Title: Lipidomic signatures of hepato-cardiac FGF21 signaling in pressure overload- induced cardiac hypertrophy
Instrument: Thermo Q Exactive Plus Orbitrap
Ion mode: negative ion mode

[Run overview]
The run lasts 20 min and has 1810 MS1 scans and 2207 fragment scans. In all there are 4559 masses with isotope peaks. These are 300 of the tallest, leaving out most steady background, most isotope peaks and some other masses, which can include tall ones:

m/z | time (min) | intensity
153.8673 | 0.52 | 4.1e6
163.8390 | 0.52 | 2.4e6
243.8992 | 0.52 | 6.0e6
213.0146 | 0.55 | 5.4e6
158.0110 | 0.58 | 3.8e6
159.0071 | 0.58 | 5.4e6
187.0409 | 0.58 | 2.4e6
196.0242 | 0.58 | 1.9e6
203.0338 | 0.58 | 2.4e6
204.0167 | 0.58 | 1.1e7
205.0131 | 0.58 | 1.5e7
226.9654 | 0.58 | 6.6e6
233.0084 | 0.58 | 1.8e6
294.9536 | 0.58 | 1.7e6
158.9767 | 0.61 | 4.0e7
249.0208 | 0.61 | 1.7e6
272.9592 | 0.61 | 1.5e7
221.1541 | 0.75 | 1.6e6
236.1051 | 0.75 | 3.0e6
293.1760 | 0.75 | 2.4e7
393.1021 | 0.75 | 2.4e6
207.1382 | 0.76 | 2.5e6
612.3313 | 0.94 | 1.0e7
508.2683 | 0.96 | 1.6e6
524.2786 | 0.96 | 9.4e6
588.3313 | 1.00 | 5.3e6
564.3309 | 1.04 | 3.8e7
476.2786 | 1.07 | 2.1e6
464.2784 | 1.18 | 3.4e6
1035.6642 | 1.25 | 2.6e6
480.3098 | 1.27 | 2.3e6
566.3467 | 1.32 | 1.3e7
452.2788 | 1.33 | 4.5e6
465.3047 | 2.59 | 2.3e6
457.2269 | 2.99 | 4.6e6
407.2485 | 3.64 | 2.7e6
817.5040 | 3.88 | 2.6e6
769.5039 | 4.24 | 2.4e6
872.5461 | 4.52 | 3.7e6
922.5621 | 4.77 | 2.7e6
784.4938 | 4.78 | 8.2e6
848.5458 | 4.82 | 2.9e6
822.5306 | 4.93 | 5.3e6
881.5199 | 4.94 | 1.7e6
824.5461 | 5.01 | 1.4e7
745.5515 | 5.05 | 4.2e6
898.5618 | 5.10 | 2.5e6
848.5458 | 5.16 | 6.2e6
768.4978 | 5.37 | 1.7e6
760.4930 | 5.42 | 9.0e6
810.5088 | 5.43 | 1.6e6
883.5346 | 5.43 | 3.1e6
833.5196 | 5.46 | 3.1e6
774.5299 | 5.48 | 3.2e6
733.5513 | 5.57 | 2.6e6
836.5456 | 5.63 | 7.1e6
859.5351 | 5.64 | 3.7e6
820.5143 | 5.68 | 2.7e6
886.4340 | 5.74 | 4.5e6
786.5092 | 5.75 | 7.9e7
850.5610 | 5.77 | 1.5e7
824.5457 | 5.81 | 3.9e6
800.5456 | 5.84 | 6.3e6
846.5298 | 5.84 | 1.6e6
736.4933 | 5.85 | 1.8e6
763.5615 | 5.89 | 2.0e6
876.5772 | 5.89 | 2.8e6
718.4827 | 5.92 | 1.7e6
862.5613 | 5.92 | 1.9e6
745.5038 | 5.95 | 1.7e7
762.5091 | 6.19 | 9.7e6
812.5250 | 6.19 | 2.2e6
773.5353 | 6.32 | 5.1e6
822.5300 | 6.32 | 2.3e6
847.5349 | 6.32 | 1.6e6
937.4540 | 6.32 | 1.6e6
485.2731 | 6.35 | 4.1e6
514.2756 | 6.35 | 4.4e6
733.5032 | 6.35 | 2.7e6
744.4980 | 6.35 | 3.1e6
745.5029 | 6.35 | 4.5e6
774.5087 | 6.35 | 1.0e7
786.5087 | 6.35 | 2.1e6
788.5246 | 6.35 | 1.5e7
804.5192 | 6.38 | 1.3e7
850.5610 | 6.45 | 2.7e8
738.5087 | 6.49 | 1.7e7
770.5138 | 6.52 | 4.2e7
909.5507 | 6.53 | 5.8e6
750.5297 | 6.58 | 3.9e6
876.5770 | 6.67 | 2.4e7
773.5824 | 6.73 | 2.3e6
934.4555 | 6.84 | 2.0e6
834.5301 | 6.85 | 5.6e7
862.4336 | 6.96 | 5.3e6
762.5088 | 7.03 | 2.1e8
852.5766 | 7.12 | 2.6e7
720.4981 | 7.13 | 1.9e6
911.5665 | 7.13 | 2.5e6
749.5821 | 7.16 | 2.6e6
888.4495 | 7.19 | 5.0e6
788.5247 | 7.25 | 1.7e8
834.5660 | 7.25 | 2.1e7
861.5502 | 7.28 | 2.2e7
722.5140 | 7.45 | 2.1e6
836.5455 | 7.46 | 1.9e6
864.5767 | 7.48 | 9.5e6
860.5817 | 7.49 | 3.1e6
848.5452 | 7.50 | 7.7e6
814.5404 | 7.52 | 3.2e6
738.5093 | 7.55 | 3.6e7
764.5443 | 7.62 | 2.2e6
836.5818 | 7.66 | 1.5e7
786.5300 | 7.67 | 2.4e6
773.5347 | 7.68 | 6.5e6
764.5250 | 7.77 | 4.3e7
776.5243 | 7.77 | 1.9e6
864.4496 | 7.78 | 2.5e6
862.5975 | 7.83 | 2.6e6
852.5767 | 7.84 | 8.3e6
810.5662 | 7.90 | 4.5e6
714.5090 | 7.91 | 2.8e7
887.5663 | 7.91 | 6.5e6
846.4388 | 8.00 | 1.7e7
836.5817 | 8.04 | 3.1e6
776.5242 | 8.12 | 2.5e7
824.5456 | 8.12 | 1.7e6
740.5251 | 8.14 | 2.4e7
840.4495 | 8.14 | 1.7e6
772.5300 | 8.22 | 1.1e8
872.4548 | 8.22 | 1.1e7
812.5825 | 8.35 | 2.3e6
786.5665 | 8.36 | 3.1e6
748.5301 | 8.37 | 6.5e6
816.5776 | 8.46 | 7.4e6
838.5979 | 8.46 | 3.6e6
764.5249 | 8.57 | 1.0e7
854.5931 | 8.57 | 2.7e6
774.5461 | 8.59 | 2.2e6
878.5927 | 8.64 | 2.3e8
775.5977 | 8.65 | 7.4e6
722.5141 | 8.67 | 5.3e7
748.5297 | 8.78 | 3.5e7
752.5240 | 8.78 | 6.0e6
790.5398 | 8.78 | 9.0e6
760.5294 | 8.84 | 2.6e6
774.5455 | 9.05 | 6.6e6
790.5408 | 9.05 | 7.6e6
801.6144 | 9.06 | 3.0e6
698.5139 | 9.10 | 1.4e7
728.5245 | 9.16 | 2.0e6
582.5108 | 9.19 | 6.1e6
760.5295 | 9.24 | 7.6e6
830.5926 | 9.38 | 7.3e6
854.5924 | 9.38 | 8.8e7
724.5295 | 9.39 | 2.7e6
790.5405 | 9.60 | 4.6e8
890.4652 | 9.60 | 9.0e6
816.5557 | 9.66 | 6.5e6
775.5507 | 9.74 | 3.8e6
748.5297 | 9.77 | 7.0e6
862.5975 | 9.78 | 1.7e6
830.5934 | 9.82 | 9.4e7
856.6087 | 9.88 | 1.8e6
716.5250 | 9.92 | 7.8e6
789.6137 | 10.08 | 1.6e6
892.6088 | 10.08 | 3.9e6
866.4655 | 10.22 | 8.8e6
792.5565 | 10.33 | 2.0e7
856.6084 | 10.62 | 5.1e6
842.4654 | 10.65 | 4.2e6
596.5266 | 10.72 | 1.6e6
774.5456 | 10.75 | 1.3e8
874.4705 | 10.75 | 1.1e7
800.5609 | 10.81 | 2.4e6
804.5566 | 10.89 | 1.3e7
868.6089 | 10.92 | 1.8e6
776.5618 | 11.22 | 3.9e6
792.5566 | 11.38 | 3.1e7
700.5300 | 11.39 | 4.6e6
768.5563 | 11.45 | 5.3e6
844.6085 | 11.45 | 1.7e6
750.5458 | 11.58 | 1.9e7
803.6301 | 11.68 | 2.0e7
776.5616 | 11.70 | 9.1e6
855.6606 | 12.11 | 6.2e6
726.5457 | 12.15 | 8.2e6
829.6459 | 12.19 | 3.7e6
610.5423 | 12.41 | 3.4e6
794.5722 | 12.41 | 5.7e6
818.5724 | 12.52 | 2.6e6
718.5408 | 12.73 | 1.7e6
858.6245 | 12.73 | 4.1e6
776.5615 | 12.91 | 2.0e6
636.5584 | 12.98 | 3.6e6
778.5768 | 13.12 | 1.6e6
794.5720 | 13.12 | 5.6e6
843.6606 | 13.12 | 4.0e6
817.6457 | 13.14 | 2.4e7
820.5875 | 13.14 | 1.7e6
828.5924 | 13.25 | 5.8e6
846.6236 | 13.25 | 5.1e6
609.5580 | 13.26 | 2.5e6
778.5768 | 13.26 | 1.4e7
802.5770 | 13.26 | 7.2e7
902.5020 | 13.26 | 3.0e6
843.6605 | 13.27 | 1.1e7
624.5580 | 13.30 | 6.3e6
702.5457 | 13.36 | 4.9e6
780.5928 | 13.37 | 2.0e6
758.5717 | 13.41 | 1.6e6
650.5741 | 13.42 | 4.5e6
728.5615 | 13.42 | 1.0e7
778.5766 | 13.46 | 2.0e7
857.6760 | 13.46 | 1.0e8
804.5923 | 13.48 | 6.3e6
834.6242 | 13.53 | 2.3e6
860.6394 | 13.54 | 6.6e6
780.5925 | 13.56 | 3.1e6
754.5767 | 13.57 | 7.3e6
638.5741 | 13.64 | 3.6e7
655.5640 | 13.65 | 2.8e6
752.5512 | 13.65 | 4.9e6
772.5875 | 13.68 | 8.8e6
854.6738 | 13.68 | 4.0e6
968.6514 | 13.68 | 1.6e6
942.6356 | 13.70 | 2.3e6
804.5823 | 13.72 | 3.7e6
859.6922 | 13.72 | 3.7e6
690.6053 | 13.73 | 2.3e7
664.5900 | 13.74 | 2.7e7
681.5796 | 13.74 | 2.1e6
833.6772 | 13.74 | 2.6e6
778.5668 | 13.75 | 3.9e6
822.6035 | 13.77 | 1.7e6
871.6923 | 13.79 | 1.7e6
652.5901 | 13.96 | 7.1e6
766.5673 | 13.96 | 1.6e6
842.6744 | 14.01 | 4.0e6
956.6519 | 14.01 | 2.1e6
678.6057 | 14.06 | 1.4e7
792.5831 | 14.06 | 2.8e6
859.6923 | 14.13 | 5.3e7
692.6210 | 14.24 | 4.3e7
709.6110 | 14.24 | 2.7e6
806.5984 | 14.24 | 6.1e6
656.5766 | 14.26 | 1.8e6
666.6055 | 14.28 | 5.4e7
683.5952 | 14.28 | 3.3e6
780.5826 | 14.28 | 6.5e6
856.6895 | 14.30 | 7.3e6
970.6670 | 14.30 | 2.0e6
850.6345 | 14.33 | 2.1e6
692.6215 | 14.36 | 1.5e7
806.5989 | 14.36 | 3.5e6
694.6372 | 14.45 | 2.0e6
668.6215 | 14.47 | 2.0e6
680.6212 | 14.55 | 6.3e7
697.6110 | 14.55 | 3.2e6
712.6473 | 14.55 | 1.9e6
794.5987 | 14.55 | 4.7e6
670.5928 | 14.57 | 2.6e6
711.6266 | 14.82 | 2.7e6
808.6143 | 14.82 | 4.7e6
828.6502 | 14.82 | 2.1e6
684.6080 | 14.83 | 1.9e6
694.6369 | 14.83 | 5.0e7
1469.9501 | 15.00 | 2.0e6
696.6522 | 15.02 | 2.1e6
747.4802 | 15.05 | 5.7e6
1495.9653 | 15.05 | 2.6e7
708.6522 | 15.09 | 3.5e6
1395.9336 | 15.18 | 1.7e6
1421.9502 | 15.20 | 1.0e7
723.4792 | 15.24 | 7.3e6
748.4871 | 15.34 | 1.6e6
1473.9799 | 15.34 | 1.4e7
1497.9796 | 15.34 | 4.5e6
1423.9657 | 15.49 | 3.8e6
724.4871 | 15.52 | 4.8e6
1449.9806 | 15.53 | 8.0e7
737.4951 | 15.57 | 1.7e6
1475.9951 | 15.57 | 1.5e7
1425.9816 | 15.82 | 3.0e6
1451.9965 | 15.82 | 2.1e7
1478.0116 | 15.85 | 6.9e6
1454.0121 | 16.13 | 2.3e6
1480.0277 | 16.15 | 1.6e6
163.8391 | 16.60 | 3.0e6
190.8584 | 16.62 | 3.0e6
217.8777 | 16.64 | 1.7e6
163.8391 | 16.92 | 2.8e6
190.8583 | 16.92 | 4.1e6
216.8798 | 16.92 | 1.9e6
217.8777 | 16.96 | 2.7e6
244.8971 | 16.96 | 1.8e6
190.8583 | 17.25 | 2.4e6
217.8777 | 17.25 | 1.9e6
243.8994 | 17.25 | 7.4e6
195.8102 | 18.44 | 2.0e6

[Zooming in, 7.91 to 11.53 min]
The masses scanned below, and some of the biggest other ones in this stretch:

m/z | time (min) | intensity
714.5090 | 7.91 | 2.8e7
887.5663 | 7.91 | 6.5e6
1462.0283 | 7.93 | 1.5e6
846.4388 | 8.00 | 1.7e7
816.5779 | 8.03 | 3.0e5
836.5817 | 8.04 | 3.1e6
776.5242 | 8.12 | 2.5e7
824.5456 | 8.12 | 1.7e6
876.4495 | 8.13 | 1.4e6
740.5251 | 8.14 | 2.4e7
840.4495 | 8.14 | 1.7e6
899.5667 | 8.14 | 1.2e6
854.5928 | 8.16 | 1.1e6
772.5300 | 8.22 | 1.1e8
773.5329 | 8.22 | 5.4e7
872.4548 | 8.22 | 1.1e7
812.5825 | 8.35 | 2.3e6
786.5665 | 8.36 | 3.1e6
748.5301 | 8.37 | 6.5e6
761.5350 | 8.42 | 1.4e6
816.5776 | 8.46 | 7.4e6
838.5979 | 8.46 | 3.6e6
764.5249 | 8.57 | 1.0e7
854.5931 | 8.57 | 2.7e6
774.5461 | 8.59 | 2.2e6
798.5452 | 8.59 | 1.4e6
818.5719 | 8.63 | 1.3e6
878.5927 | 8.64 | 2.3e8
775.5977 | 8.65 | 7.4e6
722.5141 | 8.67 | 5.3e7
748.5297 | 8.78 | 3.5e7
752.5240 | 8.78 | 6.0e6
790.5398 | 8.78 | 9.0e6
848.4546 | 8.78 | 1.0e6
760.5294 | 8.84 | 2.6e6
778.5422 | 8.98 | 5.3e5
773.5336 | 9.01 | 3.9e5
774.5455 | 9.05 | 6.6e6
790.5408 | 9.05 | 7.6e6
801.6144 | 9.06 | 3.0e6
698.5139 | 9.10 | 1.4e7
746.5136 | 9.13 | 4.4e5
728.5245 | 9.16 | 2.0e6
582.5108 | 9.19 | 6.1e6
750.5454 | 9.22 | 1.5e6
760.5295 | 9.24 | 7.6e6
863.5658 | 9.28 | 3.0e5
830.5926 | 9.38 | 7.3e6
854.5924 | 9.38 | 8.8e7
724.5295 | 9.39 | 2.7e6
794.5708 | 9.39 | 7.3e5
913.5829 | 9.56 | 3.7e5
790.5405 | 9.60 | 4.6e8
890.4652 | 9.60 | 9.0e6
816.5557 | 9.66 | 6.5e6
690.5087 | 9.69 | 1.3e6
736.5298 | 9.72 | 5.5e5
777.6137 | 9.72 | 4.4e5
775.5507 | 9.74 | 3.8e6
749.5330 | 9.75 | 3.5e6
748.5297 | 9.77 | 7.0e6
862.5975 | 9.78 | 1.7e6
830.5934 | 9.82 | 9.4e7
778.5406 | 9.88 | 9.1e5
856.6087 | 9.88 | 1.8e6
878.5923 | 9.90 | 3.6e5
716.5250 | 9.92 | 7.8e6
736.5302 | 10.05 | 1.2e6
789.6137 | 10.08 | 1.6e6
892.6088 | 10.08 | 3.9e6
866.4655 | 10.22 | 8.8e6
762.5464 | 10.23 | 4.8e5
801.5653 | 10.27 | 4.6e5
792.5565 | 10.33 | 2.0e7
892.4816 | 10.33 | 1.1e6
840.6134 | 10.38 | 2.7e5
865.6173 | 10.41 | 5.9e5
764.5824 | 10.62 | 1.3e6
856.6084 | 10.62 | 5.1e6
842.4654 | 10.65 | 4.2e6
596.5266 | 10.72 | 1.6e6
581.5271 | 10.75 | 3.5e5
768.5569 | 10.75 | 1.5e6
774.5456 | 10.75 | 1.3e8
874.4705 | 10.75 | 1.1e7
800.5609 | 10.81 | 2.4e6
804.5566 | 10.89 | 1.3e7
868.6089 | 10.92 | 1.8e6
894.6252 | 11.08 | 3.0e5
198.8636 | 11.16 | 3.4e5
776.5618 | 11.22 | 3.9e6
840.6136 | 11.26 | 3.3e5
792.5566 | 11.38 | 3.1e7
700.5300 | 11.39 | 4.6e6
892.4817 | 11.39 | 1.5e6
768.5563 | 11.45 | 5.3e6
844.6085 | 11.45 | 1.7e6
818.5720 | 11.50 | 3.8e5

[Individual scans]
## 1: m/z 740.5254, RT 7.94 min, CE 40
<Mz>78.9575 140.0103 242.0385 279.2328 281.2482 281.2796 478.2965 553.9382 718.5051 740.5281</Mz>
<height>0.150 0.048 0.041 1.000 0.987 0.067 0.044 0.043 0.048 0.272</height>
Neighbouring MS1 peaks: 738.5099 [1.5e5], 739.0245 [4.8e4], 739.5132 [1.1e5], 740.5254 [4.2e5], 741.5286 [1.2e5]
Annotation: Level 3: PE 18:1_18:2 | C41H76NO8P | [M-H]-.
Peak formulas, by exact mass: m/z 279.2328 C18H31O2-; m/z 281.2482 C18H33O2-; m/z 740.5281 C41H75NO8P- (precursor)

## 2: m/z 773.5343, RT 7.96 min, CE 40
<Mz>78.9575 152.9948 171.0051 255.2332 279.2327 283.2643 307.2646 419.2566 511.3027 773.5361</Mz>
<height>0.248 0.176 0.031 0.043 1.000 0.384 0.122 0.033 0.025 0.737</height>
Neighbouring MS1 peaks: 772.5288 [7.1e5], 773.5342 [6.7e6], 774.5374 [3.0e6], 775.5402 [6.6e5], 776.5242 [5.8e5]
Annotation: [M-H]- of PG 18:0_18:2, C42H79O10P (rule-based lipid annotation). Double-bond positions are not determined.
Peak formulas, by exact mass: m/z 152.9948 C3H6O5P-; m/z 255.2332 C16H31O2-; m/z 279.2327 C18H31O2-; m/z 283.2643 C18H35O2-; m/z 307.2646 C20H35O2-; m/z 773.5361 C42H78O10P- (precursor)

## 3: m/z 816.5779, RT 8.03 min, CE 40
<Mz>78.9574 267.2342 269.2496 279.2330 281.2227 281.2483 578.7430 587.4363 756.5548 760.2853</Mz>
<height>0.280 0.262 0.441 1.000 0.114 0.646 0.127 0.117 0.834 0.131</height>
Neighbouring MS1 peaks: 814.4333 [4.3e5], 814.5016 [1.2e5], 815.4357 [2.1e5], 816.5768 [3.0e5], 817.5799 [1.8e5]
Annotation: phosphatidylcholine; PC 35:2; C43H82NO8P; [M+HCOO]-. Only the total of carbons and double bonds is known.
Peak formulas, by exact mass: m/z 279.2330 C18H31O2-; m/z 281.2483 C18H33O2-; m/z 756.5548 C42H79NO8P- (C2H4O2 lost)

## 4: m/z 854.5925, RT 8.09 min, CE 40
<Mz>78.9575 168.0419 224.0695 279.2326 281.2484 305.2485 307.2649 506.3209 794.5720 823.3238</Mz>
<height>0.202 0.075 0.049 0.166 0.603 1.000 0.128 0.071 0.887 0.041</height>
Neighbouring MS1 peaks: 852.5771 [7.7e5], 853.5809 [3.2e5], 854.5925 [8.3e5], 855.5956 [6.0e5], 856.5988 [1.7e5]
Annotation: Level 3: PC 18:1_20:3 | C46H84NO8P | [M+HCOO]-. Chain lengths come from the fragments; sn-positions and double-bond positions are open.
Peak formulas, by exact mass: m/z 224.0695 C7H15NO5P-; m/z 279.2326 C18H31O2-; m/z 281.2484 C18H33O2-; m/z 305.2485 C20H33O2-; m/z 307.2649 C20H35O2-; m/z 794.5720 C45H81NO8P- (C2H4O2 lost)

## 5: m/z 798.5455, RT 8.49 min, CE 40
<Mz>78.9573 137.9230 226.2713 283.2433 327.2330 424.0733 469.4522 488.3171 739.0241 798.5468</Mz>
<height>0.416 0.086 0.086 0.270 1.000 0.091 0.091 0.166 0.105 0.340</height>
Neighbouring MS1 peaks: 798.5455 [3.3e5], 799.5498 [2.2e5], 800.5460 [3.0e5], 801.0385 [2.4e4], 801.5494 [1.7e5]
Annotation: C47H77NO7P-; most likely C47H78NO7P as [M-H]-. No structure assigned. Likely class: Glycerophospholipids.
Peak formulas, by exact mass: m/z 283.2433 C21H31-; m/z 327.2330 C22H31O2-; m/z 488.3171 C32H42NO3-; m/z 798.5468 C47H77NO7P- (precursor)

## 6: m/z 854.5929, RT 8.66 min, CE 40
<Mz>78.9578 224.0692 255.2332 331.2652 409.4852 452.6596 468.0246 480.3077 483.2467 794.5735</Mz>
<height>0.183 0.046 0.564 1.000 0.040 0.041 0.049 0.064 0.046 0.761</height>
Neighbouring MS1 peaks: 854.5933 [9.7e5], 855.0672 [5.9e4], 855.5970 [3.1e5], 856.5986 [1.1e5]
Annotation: Level 3: PC 16:0_22:4 | C46H84NO8P | [M+HCOO]-. Chain lengths come from the fragments; sn-positions and double-bond positions are open.
Peak formulas, by exact mass: m/z 224.0692 C7H15NO5P-; m/z 255.2332 C16H31O2-; m/z 480.3077 C23H47NO7P-

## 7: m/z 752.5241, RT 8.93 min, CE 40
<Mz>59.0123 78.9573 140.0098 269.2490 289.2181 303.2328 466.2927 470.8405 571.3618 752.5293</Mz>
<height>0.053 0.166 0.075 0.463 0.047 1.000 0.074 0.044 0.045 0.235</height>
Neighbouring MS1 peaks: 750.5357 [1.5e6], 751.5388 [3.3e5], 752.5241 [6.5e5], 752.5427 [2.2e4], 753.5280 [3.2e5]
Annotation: C42H75NO8P-; most likely C42H76NO8P as [M-H]-. No structure assigned. Likely class: Glycerophospholipids.
Peak formulas, by exact mass: m/z 269.2490 C17H33O2-; m/z 303.2328 C20H31O2-; m/z 466.2927 C22H45NO7P-; m/z 752.5293 C42H75NO8P- (precursor)

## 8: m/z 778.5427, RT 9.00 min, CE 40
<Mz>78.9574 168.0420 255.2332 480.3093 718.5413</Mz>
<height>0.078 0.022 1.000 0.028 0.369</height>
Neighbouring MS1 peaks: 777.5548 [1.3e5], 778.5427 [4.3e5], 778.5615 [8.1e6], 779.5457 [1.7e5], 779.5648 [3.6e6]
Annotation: C44H77NO8P-; most likely C44H78NO8P as [M-H]-. No structure assigned. Likely class: Glycerophospholipids. The spectrum may be mixed.
Peak formulas, by exact mass: m/z 255.2332 C16H31O2-
Ranked candidates for C44H78NO8P [M-H]-: 11% PE-NMe(16:0/22:5(4Z,7Z,10Z,13Z,16Z)), CCCCCC=CCC=CCC=CCC=CCC=CCCC(=O)OC(COC(=O)CCCCCCCCCCCCCCC)COP(=O)(O)OCCNC; 7% PE-NMe(22:5(4Z,7Z,10Z,13Z,16Z)/16:0), CCCCCC=CCC=CCC=CCC=CCC=CCCC(=O)OCC(COP(=O)(O)OCCNC)OC(=O)CCCCCCCCCCCCCCC; 82% not listed

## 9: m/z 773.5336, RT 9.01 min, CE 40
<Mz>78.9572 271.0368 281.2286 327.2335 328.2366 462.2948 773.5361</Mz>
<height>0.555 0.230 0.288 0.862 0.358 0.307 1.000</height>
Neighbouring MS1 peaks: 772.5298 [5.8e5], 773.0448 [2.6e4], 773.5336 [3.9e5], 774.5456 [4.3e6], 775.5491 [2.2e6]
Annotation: The ion is C45H75NO7P-. What was isolated is the M+1 isotope of that ion.

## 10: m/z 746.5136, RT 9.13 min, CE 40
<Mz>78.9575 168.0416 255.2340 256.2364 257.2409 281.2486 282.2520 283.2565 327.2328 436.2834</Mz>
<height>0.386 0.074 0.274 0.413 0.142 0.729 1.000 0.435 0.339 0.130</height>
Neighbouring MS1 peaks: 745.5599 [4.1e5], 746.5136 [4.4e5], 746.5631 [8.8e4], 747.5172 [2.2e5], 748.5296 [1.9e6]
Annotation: Best ion formula, uncertain: C43H73NO7P-.

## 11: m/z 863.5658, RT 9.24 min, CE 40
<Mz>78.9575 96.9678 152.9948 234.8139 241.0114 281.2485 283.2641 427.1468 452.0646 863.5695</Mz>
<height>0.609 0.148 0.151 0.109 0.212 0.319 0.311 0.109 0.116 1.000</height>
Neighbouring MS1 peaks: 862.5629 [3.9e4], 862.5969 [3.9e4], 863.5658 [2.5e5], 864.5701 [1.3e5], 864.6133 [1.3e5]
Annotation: The fragments point to phosphatidylinositol: PI 18:0_18:1, C45H85O13P, [M-H]-. Double-bond positions are not determined.
Peak formulas, by exact mass: m/z 152.9948 C3H6O5P-; m/z 241.0114 C6H10O8P-; m/z 281.2485 C18H33O2-; m/z 283.2641 C18H35O2-; m/z 863.5695 C45H84O13P- (precursor)

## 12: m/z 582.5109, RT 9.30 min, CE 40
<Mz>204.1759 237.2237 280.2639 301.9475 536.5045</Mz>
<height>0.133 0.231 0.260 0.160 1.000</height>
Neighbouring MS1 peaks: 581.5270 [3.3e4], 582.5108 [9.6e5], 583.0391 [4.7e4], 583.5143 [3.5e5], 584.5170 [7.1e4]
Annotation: The ion is C35H68NO5-. Likely class: Sphingolipids.
Peak formulas, by exact mass: m/z 204.1759 C14H22N-; m/z 280.2639 C18H34NO-; m/z 536.5045 C34H66NO3- (CH2O2 lost)

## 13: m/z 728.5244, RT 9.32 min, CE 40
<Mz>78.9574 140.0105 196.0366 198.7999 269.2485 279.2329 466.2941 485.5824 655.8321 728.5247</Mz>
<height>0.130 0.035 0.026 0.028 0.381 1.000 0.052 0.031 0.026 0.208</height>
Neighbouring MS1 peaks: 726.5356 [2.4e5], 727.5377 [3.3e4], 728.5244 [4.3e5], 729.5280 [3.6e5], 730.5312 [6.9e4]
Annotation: PE 17:0_18:2, C40H76NO8P, [M-H]-; phosphatidylethanolamine by its class-specific fragments. Double-bond positions are not determined.
Peak formulas, by exact mass: m/z 269.2485 C17H33O2-; m/z 279.2329 C18H31O2-; m/z 466.2941 C22H45NO7P-; m/z 728.5247 C40H75NO8P- (precursor)

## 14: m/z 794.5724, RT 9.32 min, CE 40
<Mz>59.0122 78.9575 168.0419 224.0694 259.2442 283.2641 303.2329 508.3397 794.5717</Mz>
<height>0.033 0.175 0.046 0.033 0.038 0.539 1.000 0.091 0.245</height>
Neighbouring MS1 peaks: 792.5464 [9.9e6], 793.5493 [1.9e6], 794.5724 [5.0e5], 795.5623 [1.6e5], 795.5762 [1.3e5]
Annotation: C45H81NO8P-; most likely C45H82NO8P as [M-H]-. No structure assigned. Likely class: Glycerophospholipids.
Peak formulas, by exact mass: m/z 283.2641 C18H35O2-; m/z 303.2329 C20H31O2-; m/z 508.3397 C25H51NO7P-; m/z 794.5717 C45H81NO8P- (precursor)

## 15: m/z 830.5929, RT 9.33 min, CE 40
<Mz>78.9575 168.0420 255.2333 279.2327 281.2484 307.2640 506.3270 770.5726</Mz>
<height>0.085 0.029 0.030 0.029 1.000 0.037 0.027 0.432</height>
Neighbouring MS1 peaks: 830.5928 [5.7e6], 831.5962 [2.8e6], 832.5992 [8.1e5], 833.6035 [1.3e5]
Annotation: Level 3: PC 18:1_18:1 | C44H84NO8P | [M+HCOO]-.
Peak formulas, by exact mass: m/z 281.2484 C18H33O2-

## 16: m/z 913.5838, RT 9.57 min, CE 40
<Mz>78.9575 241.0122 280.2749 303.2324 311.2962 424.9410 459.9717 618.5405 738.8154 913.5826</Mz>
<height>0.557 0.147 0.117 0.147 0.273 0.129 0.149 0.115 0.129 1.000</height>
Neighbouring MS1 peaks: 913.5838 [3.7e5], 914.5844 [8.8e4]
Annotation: Lipid: PI 20:0_20:4 (C49H87O13P, [M-H]-). Double-bond positions are not determined.
Peak formulas, by exact mass: m/z 241.0122 C6H10O8P-; m/z 303.2324 C20H31O2-; m/z 311.2962 C20H39O2-; m/z 913.5826 C49H86O13P- (precursor)

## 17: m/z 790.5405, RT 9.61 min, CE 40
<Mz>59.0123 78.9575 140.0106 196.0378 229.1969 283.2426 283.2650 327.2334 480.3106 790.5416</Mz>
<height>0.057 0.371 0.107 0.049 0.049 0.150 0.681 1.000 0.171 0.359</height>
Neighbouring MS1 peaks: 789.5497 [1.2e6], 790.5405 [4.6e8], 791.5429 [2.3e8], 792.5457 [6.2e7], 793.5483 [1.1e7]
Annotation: Fragments are those of a phosphatidylethanolamine. Mass fits PE 18:0_22:6, C45H78NO8P, as [M-H]-. Double-bond positions are not determined.
Peak formulas, by exact mass: m/z 140.0106 C6H4O4-•; m/z 196.0378 C5H11NO5P-; m/z 229.1969 C17H25-; m/z 283.2426 C21H31-; m/z 283.2650 C18H35O2-; m/z 327.2334 C22H31O2-; m/z 480.3106 C30H42NO4-; m/z 790.5416 C45H77NO8P- (precursor)

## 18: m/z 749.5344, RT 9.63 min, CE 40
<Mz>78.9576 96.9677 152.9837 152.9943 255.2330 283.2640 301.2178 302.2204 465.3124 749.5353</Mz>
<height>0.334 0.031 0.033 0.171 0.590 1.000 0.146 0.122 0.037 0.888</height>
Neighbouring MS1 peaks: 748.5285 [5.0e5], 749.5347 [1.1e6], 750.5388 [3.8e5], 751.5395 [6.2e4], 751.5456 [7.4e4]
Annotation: Likely the lipid PE O-38:6 (C43H76NO7P, [M-H]-). What was isolated is the M+1 isotope of that ion.

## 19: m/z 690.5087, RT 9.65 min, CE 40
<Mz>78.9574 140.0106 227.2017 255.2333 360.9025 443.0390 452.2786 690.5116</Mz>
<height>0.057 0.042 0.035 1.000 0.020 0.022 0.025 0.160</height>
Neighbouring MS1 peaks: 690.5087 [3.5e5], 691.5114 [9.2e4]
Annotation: Lipid: PE 16:0_16:0 (C37H74NO8P, [M-H]-). Branching and the place of the chain on the backbone are not determined.
Peak formulas, by exact mass: m/z 255.2333 C16H31O2-; m/z 690.5116 C37H73NO8P- (precursor)

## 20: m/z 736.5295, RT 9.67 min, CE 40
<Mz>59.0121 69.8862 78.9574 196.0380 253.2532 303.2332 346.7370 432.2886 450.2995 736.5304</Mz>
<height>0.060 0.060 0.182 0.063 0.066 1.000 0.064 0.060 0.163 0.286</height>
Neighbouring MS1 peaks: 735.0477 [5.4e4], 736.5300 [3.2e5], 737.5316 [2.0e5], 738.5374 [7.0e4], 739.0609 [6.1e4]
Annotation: C42H75NO7P-; most likely C42H76NO7P as [M-H]-. No structure assigned. Likely class: Glycerophospholipids.
Peak formulas, by exact mass: m/z 196.0380 C5H11NO5P-; m/z 253.2532 C17H33O-; m/z 303.2332 C20H31O2-; m/z 432.2886 C22H43NO5P-; m/z 450.2995 C22H45NO6P-; m/z 736.5304 C42H75NO7P- (precursor)

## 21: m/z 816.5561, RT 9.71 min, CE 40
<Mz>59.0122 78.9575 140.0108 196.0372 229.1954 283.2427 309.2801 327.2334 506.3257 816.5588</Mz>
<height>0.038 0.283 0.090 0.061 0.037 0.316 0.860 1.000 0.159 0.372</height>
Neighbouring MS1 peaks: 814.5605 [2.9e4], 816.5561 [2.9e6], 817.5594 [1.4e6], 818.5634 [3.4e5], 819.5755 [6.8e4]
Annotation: phosphatidylethanolamine; PE 20:1_22:6; C47H80NO8P; [M-H]-.
Peak formulas, by exact mass: m/z 140.0108 C2H7NO4P-; m/z 196.0372 C5H11NO5P-; m/z 283.2427 C21H31-; m/z 309.2801 C20H37O2-; m/z 327.2334 C22H31O2-; m/z 816.5588 C47H79NO8P- (precursor)

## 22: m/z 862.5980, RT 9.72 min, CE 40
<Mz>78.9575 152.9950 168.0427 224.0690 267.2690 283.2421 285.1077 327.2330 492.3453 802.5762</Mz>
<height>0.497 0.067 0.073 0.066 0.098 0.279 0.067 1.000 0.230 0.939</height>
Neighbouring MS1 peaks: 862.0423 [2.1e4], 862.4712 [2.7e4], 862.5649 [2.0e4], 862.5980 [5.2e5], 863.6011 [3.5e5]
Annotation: C49H85NO9P-; most likely C48H84NO7P as [M+HCOO]-. No structure assigned. Likely class: Glycerophospholipids.
Peak formulas, by exact mass: m/z 152.9950 C3H6O5P-; m/z 168.0427 C4H11NO4P-; m/z 224.0690 C7H15NO5P-; m/z 267.2690 C18H35O-; m/z 283.2421 C21H31-; m/z 327.2330 C22H31O2-; m/z 492.3453 C25H51NO6P-; m/z 802.5762 C47H81NO7P- (C2H4O2 lost)

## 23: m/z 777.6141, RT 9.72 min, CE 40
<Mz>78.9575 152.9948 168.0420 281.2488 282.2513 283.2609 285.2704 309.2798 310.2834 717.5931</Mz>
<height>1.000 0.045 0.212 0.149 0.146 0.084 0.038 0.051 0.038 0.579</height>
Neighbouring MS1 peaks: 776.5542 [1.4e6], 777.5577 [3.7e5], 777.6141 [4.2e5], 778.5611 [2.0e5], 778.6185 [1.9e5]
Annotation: Lipid: SM 36:0;O2 (C41H85N2O6P, [M+HCOO]-). Sum composition; the individual chains are not resolved.
Peak formulas, by exact mass: m/z 168.0420 C4H11NO4P-; m/z 281.2488 C18H33O2-; m/z 309.2798 C20H37O2-

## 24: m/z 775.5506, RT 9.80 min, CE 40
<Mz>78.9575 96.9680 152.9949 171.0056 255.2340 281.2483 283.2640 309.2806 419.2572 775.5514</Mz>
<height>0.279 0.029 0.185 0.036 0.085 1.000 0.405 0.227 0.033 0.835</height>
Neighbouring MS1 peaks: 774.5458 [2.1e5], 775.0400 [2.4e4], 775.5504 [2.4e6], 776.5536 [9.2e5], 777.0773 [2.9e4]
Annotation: [M-H]- of PG 18:0_18:1, C42H81O10P (rule-based lipid annotation).
Peak formulas, by exact mass: m/z 152.9949 C3H6O5P-; m/z 281.2483 C18H33O2-; m/z 283.2640 C18H35O2-; m/z 775.5514 C42H80O10P- (precursor)

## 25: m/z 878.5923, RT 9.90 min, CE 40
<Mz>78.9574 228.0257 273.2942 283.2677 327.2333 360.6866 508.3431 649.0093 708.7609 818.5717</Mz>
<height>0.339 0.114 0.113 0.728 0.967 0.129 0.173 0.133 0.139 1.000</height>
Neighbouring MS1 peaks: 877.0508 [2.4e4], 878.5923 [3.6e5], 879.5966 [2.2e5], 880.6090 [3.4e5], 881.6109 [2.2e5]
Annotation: A weak lead: PC 40:6, C48H84NO8P, [M+HCOO]-. A better scan would help confirm this.
Peak formulas, by exact mass: m/z 327.2333 C22H31O2-; m/z 508.3431 C32H46NO4-; m/z 818.5717 C47H81NO8P- (C2H4O2 lost)

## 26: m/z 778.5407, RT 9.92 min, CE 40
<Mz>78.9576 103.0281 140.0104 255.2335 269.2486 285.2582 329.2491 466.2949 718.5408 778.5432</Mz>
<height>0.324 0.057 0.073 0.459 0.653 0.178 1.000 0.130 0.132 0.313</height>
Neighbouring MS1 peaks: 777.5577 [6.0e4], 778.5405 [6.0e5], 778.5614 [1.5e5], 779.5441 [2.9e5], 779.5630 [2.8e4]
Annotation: phosphatidylethanolamine; PE 17:0_22:5; C44H78NO8P; [M-H]-. Double-bond positions are not determined.
Peak formulas, by exact mass: m/z 255.2335 C16H31O2-; m/z 269.2486 C17H33O2-; m/z 285.2582 C21H33-; m/z 329.2491 C22H33O2-; m/z 778.5432 C44H77NO8P- (precursor)

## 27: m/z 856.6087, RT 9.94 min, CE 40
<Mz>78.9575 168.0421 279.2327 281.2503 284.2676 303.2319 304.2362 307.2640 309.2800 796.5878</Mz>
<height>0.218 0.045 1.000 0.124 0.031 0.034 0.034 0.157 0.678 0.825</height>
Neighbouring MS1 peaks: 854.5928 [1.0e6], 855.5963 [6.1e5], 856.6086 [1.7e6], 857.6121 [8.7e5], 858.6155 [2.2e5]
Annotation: The fragments point to phosphatidylcholine: PC 18:2_20:1, C46H86NO8P, [M+HCOO]-. Double-bond positions are not determined.
Peak formulas, by exact mass: m/z 168.0421 C4H11NO4P-; m/z 279.2327 C18H31O2-; m/z 307.2640 C20H35O2-; m/z 309.2800 C20H37O2-

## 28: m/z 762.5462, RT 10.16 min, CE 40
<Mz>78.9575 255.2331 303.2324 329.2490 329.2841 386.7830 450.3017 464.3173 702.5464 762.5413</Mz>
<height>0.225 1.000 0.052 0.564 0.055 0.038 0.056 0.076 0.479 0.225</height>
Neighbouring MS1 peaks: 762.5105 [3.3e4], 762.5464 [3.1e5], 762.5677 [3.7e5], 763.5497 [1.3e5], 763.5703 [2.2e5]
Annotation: Best ion formula, uncertain: C44H77NO7P-. The spectrum may be mixed.
Peak formulas, by exact mass: m/z 255.2331 C16H31O2-; m/z 303.2324 C20H31O2-; m/z 329.2490 C22H33O2-; m/z 329.2841 C23H37O-; m/z 762.5413 C44H77NO7P- (precursor)

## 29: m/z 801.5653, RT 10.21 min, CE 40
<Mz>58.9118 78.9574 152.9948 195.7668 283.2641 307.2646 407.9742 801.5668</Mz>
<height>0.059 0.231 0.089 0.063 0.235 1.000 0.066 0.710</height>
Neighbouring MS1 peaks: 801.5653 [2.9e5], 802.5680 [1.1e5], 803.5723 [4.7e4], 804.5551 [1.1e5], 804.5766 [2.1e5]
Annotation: A weak lead: PE O-42:8, C47H80NO7P, [M-H]-. What was isolated is the M+1 isotope of that ion.

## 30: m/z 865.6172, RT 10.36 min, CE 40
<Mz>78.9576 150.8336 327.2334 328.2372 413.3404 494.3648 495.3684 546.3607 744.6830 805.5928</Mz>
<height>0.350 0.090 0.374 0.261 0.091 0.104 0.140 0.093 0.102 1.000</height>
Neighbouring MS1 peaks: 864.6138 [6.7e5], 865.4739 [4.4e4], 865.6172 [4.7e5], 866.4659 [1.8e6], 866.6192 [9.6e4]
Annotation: The ion is C49H87NO9P-. What was isolated is the M+1 isotope of that ion.

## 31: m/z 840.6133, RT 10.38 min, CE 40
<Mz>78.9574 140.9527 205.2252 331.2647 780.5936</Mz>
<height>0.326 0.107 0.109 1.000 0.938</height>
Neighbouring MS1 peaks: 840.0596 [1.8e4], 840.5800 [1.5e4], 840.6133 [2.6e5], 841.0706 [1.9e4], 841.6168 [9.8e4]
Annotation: A weak lead: PE O-40:4, C45H84NO7P, [M+CH3COO]-.

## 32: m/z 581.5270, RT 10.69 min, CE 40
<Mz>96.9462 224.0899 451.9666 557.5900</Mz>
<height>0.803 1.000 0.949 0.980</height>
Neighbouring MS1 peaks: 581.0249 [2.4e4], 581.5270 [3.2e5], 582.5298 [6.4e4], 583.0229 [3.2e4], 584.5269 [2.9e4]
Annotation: Reads as inorganic or metal-containing ion.

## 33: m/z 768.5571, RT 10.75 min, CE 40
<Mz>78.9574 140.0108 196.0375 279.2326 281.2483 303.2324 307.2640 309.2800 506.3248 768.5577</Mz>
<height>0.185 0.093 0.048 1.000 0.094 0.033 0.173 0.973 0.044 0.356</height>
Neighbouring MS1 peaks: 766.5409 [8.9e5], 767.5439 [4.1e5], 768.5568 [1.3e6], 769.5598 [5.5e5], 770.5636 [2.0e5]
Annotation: PE 18:2_20:1, C43H80NO8P, [M-H]-; phosphatidylethanolamine by its class-specific fragments.
Peak formulas, by exact mass: m/z 140.0108 C2H7NO4P-; m/z 196.0375 C5H11NO5P-; m/z 279.2326 C18H31O2-; m/z 281.2483 C18H33O2-; m/z 307.2640 C20H35O2-; m/z 309.2800 C20H37O2-; m/z 506.3248 C25H49NO7P-; m/z 768.5577 C43H79NO8P- (precursor)

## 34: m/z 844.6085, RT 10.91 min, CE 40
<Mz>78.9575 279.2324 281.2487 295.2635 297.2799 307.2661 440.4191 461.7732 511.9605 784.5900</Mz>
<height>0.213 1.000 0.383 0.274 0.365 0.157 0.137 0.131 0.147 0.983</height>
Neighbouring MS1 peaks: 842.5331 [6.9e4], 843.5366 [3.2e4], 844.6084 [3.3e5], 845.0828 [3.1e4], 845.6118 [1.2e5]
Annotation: PC 37:2, C45H86NO8P, [M+HCOO]-; phosphatidylcholine by its class-specific fragments.
Peak formulas, by exact mass: m/z 279.2324 C18H31O2-; m/z 281.2487 C18H33O2-; m/z 295.2635 C19H35O2-; m/z 297.2799 C19H37O2-

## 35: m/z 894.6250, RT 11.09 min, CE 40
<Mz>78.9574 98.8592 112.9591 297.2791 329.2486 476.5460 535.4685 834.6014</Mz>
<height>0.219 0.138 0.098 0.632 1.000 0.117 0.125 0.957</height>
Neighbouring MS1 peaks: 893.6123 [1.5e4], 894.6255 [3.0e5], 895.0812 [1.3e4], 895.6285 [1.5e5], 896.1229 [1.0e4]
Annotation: The fragments point to phosphatidylcholine: PC 19:0_22:5, C49H88NO8P, [M+HCOO]-.
Peak formulas, by exact mass: m/z 297.2791 C19H37O2-; m/z 329.2486 C22H33O2-; m/z 834.6014 C48H85NO8P- (C2H4O2 lost)

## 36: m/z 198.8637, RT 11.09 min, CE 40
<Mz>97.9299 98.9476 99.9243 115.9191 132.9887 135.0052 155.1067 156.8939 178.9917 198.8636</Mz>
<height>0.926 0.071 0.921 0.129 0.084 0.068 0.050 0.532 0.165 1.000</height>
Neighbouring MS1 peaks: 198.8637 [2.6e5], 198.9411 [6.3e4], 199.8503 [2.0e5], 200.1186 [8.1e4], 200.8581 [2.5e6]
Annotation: Reads as inorganic or metal-containing ion.

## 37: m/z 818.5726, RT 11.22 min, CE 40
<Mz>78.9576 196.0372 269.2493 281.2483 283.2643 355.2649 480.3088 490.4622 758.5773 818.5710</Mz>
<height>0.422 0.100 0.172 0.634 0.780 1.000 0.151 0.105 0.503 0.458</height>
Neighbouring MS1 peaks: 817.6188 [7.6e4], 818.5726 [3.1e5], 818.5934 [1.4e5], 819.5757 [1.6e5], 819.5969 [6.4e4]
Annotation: PE 18:0_24:6, C47H82NO8P, [M-H]-; phosphatidylethanolamine by its class-specific fragments. Chain lengths come from the fragments; sn-positions and double-bond positions are open.
Peak formulas, by exact mass: m/z 196.0372 C5H11NO5P-; m/z 269.2493 C17H33O2-; m/z 281.2483 C18H33O2-; m/z 283.2643 C18H35O2-; m/z 355.2649 C24H35O2-; m/z 480.3088 C23H47NO7P-; m/z 490.4622 C32H60NO2-; m/z 818.5710 C47H81NO8P- (precursor)

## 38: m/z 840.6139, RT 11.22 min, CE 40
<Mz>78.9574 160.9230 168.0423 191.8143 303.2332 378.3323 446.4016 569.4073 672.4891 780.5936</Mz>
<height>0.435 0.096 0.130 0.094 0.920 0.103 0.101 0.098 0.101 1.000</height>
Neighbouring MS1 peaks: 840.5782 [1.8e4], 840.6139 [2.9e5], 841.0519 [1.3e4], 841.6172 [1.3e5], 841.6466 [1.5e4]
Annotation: Best ion formula, uncertain: C47H87NO9P-.

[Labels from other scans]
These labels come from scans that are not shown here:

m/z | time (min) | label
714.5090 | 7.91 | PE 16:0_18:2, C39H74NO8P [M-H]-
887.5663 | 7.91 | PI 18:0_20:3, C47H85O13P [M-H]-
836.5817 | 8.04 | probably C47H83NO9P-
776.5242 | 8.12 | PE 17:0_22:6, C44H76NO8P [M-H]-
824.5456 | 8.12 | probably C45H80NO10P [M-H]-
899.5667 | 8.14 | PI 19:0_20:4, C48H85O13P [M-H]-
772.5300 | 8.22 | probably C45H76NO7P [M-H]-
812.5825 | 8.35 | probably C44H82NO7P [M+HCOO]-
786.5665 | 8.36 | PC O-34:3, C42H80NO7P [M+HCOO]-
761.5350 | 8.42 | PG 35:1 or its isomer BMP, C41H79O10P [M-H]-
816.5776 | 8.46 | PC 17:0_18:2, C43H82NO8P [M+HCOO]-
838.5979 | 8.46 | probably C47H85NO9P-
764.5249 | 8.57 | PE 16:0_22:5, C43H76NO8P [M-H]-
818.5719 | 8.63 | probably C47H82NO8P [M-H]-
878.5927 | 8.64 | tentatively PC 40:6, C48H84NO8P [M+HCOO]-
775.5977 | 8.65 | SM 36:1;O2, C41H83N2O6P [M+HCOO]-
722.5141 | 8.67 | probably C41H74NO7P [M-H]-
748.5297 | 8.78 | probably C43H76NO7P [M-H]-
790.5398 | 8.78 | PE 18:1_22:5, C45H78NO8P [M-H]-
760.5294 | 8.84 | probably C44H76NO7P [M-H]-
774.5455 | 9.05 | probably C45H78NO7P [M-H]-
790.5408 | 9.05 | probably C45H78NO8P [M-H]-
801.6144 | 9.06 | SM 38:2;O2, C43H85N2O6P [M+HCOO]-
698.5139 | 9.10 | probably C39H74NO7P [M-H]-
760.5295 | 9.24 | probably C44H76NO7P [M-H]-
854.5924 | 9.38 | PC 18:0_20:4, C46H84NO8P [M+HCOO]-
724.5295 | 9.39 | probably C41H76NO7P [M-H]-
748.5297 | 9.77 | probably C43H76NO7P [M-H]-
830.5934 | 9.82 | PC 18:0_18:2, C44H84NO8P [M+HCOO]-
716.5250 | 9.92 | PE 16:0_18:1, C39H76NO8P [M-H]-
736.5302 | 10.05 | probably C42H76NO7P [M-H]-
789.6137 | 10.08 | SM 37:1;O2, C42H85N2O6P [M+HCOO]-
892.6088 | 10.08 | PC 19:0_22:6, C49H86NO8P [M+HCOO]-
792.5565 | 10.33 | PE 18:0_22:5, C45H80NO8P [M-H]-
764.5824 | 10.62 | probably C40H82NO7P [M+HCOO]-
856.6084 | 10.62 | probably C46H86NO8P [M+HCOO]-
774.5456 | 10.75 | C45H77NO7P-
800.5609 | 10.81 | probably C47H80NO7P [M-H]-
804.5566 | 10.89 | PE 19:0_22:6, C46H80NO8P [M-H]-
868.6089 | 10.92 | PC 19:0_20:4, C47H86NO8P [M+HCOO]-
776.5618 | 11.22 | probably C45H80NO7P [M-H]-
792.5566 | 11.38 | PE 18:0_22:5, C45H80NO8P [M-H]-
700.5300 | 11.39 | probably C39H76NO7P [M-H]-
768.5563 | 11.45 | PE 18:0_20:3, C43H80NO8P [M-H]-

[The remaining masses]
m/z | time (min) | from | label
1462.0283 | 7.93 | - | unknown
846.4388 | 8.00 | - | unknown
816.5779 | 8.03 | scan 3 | PC 35:2, C43H82NO8P [M+HCOO]-
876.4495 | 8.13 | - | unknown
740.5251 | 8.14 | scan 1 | PE 18:1_18:2, C41H76NO8P [M-H]-
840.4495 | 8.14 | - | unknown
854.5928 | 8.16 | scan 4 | PC 18:1_20:3, C46H84NO8P [M+HCOO]-
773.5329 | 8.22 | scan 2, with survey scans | probably an isotope peak of 772.5300, and not the ion that its scan alone suggests
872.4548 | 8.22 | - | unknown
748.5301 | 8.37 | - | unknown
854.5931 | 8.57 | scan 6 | PC 16:0_22:4, C46H84NO8P [M+HCOO]-
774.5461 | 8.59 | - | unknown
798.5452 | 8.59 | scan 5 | probably C47H78NO7P [M-H]-
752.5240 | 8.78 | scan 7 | probably C42H76NO8P [M-H]-
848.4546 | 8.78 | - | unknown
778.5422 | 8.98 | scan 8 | probably C44H78NO8P [M-H]- (the spectrum may be mixed)
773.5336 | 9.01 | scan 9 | perhaps an isotope peak of C45H75NO7P-
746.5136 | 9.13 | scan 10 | tentatively C43H73NO7P-
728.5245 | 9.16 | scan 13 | PE 17:0_18:2, C40H76NO8P [M-H]-
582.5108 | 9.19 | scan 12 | C35H68NO5-
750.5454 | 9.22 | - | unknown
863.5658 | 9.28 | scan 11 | PI 18:0_18:1, C45H85O13P [M-H]-
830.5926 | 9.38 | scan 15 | PC 18:1_18:1, C44H84NO8P [M+HCOO]-
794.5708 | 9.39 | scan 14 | probably C45H82NO8P [M-H]-
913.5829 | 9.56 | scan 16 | PI 20:0_20:4, C49H87O13P [M-H]-
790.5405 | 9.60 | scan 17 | PE 18:0_22:6, C45H78NO8P [M-H]-
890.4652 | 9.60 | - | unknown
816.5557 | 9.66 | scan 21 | PE 20:1_22:6, C47H80NO8P [M-H]-
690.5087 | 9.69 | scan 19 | PE 16:0_16:0, C37H74NO8P [M-H]-
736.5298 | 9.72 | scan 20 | probably C42H76NO7P [M-H]-
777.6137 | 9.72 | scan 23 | SM 36:0;O2, C41H85N2O6P [M+HCOO]-
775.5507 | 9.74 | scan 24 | PG 18:0_18:1 or its isomer BMP, C42H81O10P [M-H]-
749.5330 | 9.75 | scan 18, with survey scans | probably an isotope peak of 748.5297
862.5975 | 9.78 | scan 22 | probably C48H84NO7P [M+HCOO]-
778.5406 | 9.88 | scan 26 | PE 17:0_22:5, C44H78NO8P [M-H]-
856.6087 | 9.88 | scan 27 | PC 18:2_20:1, C46H86NO8P [M+HCOO]-
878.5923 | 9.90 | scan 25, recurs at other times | tentatively PC 40:6, C48H84NO8P [M+HCOO]- (perhaps background, or a peak's tail)
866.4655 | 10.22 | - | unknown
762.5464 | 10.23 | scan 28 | tentatively C44H77NO7P- (the spectrum may be mixed)
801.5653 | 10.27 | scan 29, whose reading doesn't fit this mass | unknown
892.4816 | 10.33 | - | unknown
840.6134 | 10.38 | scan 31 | tentatively PE O-40:4, C45H84NO7P [M+CH3COO]-
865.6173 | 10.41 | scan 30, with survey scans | probably an isotope peak of 864.6140
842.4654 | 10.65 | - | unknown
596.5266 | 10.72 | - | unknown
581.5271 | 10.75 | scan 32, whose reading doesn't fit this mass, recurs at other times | unknown (perhaps background, or a peak's tail)
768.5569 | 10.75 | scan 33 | PE 18:2_20:1, C43H80NO8P [M-H]-
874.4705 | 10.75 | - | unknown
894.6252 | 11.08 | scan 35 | PC 19:0_22:5, C49H88NO8P [M+HCOO]-
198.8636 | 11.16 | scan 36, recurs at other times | probably an inorganic or metal-containing ion (perhaps background, or a peak's tail)
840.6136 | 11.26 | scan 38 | tentatively C47H87NO9P-
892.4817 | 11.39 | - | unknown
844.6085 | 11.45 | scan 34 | PC 37:2, C45H86NO8P [M+HCOO]-
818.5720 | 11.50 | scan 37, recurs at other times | PE 18:0_24:6, C47H82NO8P [M-H]- (perhaps background, or a peak's tail)